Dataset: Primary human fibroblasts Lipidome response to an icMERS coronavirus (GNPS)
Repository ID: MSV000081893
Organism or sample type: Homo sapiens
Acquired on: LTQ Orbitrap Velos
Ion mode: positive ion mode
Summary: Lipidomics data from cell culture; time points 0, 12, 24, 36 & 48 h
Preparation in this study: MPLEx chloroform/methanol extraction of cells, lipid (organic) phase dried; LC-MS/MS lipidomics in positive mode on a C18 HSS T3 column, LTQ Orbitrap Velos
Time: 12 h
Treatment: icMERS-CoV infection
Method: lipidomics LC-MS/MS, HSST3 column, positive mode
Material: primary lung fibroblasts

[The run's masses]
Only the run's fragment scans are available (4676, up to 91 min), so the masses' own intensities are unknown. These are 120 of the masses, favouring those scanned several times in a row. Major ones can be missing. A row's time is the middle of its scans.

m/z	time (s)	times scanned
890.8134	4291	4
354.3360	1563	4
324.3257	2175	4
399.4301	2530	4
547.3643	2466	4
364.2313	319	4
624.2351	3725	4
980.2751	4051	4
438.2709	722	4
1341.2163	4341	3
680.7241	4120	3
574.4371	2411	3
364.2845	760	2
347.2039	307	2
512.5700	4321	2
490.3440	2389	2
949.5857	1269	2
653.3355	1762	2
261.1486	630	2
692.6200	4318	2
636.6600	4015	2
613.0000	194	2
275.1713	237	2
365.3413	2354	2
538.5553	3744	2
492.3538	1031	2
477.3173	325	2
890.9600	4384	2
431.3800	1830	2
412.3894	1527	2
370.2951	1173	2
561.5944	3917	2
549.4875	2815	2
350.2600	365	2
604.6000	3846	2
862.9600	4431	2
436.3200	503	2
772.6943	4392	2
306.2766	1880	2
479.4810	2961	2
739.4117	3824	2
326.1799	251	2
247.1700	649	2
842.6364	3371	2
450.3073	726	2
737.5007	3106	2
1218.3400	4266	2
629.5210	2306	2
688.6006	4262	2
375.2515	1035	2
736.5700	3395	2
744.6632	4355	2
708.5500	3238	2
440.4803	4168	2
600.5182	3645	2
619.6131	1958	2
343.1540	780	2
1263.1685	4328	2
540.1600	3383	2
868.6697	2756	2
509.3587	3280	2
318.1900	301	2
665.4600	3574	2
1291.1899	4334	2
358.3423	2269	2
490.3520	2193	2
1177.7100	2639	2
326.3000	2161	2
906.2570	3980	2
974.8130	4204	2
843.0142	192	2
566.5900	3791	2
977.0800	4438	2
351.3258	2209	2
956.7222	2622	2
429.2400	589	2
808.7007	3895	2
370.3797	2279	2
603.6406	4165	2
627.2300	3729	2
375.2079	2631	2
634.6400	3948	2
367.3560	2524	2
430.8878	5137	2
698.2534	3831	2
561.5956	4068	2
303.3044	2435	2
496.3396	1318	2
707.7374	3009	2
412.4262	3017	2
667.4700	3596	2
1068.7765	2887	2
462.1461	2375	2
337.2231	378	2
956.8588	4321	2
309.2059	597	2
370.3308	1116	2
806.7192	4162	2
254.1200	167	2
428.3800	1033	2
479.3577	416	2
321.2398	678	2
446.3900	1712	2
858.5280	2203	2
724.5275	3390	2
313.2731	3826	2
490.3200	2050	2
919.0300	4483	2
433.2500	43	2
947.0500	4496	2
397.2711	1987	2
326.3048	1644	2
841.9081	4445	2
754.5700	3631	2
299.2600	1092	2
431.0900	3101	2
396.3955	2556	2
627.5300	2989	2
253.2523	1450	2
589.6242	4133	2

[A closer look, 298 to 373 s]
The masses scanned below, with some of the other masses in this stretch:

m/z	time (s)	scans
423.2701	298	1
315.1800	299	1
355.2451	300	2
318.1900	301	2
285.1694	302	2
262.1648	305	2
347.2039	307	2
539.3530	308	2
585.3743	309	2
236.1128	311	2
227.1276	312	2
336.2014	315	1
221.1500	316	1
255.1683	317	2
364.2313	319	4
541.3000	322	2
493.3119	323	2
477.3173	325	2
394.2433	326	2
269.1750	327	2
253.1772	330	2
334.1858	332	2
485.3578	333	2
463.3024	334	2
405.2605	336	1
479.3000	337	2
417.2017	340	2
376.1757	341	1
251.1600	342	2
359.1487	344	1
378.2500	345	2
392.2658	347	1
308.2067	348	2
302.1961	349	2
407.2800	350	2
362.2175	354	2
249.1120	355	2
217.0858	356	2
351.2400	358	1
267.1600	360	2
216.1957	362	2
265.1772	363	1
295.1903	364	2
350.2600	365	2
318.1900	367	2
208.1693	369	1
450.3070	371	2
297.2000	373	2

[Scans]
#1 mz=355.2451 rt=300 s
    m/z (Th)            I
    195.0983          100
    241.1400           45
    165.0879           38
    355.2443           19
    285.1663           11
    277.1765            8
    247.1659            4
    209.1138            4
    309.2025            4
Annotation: Unassigned.

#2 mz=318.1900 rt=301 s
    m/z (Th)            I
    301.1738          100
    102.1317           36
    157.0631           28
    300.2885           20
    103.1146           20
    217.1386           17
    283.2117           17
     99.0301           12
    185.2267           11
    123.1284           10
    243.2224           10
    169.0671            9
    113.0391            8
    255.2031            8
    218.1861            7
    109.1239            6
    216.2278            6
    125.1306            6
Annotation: Tentative composition C15H28NO6+. This scan alone may not settle the call. Some main peaks are unassigned, so the spectrum may be mixed.

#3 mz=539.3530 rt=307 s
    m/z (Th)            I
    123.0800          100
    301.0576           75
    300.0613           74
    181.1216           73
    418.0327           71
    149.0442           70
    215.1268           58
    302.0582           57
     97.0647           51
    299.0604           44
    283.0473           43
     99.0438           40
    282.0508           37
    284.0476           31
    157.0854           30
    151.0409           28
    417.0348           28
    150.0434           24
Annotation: Unassigned.

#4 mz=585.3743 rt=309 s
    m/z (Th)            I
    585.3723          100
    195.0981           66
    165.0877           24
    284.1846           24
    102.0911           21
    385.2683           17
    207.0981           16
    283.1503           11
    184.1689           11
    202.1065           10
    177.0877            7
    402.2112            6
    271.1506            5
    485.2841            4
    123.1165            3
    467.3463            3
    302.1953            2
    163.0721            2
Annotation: Tentative composition C30H53N2O9+.
Peak assignments:
102.0911 = C5H12NO+
123.1165 = C9H15+
165.0877 = C5H13N2O4+
177.0877 = C6H13N2O4+
184.1689 = C11H22NO+
195.0981 = C6H15N2O5+
202.1065 = C9H16NO4+
207.0981 = C7H15N2O5+
271.1506 = C9H23N2O7+
283.1503 = C10H23N2O7+
284.1846 = C15H26NO4+
385.2683 = C20H37N2O5+
402.2112 = C19H32NO8+
467.3463 = C26H47N2O5+
485.2841 = C24H41N2O8+
585.3723 = C30H53N2O9+ precursor

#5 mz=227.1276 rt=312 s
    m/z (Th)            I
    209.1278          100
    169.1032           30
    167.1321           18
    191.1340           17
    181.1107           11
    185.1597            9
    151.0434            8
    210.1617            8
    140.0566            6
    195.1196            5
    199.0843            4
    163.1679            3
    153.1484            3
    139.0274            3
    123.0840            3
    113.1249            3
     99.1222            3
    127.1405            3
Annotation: The ion is C12H19O4+. This scan alone may not settle the call. Some main peaks are unassigned, so the spectrum may be mixed.

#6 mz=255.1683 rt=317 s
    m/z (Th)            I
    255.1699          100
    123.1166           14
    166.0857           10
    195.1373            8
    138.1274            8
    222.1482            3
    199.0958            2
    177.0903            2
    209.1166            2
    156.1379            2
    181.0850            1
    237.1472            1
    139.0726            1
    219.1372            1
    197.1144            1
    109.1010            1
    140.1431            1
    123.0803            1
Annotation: Likely formula C13H22N2O3 ([M+H]+, ion C13H23N2O3+).
Chance of each structure for C13H22N2O3 [M+H]+:
CC1(C)CC(N2C(=O)CCC2=O)CC(C)(C)N1O 0.09
CC1(C)CC(NC(=O)C=CC=O)CC(C)(C)N1O 0.09
none of these 0.82
Peak assignments:
109.1010 = C8H13+
123.0803 = C8H11O+
123.1166 = C9H15+
138.1274 = C9H16N+
140.1431 = C9H18N+
156.1379 = C9H18NO+ (C4H5NO2 lost)
166.0857 = C9H12NO2+ (C4H11NO lost)
177.0903 = C11H13O2+
181.0850 = C10H13O3+ (C3H10N2 lost)
195.1373 = C12H19O2+ (CH4N2O lost)
209.1166 = C12H17O3+ (CH6N2 lost)
255.1699 = C13H23N2O3+ precursor

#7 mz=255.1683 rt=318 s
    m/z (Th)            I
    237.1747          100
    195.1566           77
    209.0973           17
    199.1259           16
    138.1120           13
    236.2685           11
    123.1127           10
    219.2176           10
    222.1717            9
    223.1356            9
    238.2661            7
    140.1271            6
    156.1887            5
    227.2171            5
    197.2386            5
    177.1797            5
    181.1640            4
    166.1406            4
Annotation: Tentative composition C13H23N2O3+. This scan alone may not settle the call. Some main peaks are unassigned, so the spectrum may be mixed.

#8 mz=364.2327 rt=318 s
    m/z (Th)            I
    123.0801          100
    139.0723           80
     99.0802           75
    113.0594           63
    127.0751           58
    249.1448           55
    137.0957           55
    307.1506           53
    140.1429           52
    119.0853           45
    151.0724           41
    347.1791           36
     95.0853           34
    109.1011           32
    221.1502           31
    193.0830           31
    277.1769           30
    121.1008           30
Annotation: Low-mass fragments fit 140.1429 C9H18N+, 121.1008 C9H13+, 119.0853 C9H11+, 109.1011 C8H13+, 95.0853 C7H11+.

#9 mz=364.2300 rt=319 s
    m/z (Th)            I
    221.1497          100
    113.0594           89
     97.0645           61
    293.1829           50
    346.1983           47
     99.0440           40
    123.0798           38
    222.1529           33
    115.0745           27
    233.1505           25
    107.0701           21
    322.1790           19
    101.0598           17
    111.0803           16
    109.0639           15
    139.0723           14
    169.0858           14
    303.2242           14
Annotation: Low-mass fragments fit 107.0701 C4H11O3+.

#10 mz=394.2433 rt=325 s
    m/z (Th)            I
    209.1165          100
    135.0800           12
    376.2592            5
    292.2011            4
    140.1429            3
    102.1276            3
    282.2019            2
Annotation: Ranked ion formulas (unconfirmed): C18H36NO8+, score 0.59. If right, neutral C18H32O8, [M+NH4]+. If C18H36NO8+: fragments: 209.1165 C12H17O3+, 135.0800 C9H11O+.

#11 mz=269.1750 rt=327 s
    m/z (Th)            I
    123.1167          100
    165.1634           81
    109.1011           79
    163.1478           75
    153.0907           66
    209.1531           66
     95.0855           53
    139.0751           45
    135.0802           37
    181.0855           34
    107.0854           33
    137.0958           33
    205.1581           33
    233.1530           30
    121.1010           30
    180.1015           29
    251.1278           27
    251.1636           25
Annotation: The ion is C15H25O4+.
Peak assignments:
95.0855 = C7H11+
107.0854 = C8H11+
109.1011 = C8H13+
121.1010 = C9H13+
123.1167 = C9H15+
135.0802 = C9H11O+
137.0958 = C9H13O+
139.0751 = C8H11O2+
153.0907 = C9H13O2+
163.1478 = C12H19+
165.1634 = C12H21+
181.0855 = C10H13O3+ (C5H12O lost)
205.1581 = C14H21O+ (CH2O2 + H2O lost)
209.1531 = C13H21O2+ (C2H4O2 lost)
233.1530 = C15H21O2+ (2 H2O lost)
251.1636 = C15H23O3+ (H2O lost)

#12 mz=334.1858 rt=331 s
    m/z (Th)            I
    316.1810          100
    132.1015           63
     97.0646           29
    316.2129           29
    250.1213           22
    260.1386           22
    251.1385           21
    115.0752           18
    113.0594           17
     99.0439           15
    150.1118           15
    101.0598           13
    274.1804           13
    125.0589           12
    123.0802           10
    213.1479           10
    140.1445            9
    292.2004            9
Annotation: Tentative composition C15H28NO7+. This spectrum alone may not be enough to confirm it.

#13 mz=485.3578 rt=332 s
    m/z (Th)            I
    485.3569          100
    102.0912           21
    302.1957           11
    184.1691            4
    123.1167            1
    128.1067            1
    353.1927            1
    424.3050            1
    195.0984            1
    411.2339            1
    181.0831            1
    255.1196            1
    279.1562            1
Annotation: Likely formula C26H48N2O6 ([M+H]+, ion C26H49N2O6+).
Chance of each structure for C26H48N2O6 [M+H]+:
CC1(C)CC(OC(=O)CCC(=O)OC2CC(C)(C)N(CCO)C(C)(C)C2)CC(C)(C)N1CCO 0.49
CCON1C(C)(C)CC(OC(=O)CCC(=O)OC2CC(C)(C)N(OCC)C(C)(C)C2)CC1(C)C 0.08
none of these 0.43
Peak assignments:
102.0912 = C5H12NO+
123.1167 = C9H15+
128.1067 = C7H14NO+
184.1691 = C11H22NO+
302.1957 = C15H28NO5+
424.3050 = C24H42NO5+ (C2H7NO lost)
485.3569 = C26H49N2O6+ precursor

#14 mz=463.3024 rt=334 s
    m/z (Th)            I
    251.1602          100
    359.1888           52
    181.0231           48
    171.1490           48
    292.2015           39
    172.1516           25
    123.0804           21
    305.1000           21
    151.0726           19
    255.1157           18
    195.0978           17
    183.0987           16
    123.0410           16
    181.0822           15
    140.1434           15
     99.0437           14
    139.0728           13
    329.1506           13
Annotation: Low-mass fragments fit 140.1434 C9H18N+.

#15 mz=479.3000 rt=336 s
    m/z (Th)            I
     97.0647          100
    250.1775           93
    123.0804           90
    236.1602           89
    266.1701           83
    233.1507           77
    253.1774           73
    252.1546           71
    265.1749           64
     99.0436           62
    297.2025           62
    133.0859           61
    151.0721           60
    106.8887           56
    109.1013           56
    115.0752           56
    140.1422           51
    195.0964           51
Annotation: Tentative composition C27H43O7+.
Peak assignments:
97.0647 = C6H9O+
99.0436 = C5H7O2+
109.1013 = C8H13+
115.0752 = C6H11O2+
123.0804 = C8H11O+

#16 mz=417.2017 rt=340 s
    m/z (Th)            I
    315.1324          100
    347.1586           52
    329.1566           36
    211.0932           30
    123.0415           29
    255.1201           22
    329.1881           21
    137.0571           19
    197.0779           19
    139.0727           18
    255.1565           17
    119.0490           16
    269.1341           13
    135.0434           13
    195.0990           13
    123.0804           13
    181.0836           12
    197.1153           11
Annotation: Tentative composition C22H29N2O6+. This ion alone may not settle the call.

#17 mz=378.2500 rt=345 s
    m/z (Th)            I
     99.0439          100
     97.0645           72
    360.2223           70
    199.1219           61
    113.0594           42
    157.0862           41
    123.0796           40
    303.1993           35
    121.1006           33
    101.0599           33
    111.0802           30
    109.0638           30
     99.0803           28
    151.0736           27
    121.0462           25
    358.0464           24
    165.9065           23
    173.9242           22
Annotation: Low-mass fragments fit 157.0862 C8H13O3+, 121.1006 C9H13+.

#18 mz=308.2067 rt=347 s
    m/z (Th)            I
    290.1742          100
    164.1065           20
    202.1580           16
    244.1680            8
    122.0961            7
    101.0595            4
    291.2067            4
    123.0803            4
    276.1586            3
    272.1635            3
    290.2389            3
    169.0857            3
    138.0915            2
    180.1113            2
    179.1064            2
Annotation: No annotation.

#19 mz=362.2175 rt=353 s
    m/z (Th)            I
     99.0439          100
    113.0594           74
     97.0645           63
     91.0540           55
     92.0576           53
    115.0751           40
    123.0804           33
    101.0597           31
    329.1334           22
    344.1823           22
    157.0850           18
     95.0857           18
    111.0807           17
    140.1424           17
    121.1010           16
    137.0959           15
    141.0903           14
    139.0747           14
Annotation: Low-mass fragments fit 140.1424 C9H18N+, 121.1010 C9H13+, 111.0807 C7H11O+, 95.0857 C7H11+, 91.0540 C7H7+. Often a marker: 91.0540 (benzyl or tropylium); isomers are possible. Ranked ion formulas (unconfirmed): C17H32NO7+, score 0.47.

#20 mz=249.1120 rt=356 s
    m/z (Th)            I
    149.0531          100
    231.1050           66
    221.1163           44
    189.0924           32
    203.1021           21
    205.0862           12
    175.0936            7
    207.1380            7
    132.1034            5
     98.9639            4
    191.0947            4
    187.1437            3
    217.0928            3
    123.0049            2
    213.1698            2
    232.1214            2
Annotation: Tentative composition C14H17O4+.

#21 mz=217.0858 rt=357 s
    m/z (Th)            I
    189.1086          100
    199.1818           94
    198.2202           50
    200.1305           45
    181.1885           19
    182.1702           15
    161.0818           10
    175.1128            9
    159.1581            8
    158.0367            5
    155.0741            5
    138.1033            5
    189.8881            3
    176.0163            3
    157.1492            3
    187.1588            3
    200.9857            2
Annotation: The ion is C13H13O3+. This scan alone may not settle the call. Some main peaks are unassigned, so the spectrum may be mixed.

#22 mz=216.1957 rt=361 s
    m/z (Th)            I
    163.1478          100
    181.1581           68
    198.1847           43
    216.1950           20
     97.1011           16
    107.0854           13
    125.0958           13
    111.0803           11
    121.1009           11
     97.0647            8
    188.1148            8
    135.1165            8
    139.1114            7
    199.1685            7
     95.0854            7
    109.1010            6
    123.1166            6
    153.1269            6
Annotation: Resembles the [M+H]+ spectrum of 3-hydroxylauric acid (CCCCCCCCCC(O)CC(=O)O, m/z 217.1798); the precursor differs by +HN -O. 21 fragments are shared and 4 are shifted. Ion C12H26NO2+, neutral C12H25NO2. Probably O replaced by NH (such as acid to amide); the site is not known. The link is tentative.
Peak assignments:
95.0854 = C7H11+
97.0647 = C6H9O+
97.1011 = C7H13+
107.0854 = C8H11+
109.1010 = C8H13+
111.0803 = C7H11O+
121.1009 = C9H13+
123.1166 = C9H15+
135.1165 = C10H15+
139.1114 = C9H15O+
163.1478 = C12H19+ (2 H2O + NH3 lost)
181.1581 = C12H21O+ (H2O + NH3 lost)
198.1847 = C12H24NO+ (H2O lost)
199.1685 = C12H23O2+ (NH3 lost)
216.1950 = C12H26NO2+ precursor

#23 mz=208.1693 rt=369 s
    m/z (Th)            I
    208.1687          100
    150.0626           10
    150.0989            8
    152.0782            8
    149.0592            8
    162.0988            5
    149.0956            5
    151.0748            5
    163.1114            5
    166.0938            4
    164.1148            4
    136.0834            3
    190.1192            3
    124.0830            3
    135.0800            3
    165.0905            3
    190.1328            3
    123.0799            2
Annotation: Tentative composition C13H22NO+.

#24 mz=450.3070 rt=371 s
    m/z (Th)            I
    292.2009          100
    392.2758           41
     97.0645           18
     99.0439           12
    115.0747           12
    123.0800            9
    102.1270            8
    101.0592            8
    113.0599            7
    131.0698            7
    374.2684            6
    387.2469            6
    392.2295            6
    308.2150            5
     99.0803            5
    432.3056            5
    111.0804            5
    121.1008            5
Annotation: Low-mass fragments fit 113.0599 C6H9O2+, 102.1270 C6H16N+.

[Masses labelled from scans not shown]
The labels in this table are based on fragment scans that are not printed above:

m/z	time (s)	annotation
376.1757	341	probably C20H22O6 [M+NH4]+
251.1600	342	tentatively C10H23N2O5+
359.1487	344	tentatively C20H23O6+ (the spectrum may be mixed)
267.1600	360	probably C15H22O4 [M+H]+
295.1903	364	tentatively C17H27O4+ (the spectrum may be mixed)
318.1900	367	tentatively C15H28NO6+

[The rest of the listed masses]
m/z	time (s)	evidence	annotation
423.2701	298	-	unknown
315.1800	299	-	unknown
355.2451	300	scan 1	unknown
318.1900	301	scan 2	tentatively C15H28NO6+ (the spectrum may be mixed)
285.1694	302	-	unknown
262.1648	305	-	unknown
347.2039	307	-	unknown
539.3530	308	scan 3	unknown
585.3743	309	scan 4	tentatively C30H53N2O9+
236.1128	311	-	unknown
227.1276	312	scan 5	probably C12H19O4+ (the spectrum may be mixed)
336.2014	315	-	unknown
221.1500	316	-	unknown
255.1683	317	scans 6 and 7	probably C13H22N2O3 [M+H]+
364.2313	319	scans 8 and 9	unknown
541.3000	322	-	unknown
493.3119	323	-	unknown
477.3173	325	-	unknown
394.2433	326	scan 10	unknown
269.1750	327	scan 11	C15H25O4+
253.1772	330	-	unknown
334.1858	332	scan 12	tentatively C15H28NO7+
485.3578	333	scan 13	probably C26H48N2O6 [M+H]+
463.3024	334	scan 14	unknown
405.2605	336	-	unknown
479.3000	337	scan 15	tentatively C27H43O7+
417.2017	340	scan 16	tentatively C22H29N2O6+
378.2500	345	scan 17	unknown
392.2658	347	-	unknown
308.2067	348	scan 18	unknown
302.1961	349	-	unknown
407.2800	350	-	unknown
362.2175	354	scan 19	unknown
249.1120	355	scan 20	tentatively C14H17O4+
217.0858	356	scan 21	probably C13H13O3+ (the spectrum may be mixed)
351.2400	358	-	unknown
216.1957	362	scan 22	probably C12H25NO2 [M+H]+
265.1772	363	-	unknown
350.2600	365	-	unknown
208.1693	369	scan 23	tentatively C13H22NO+
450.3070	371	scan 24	unknown
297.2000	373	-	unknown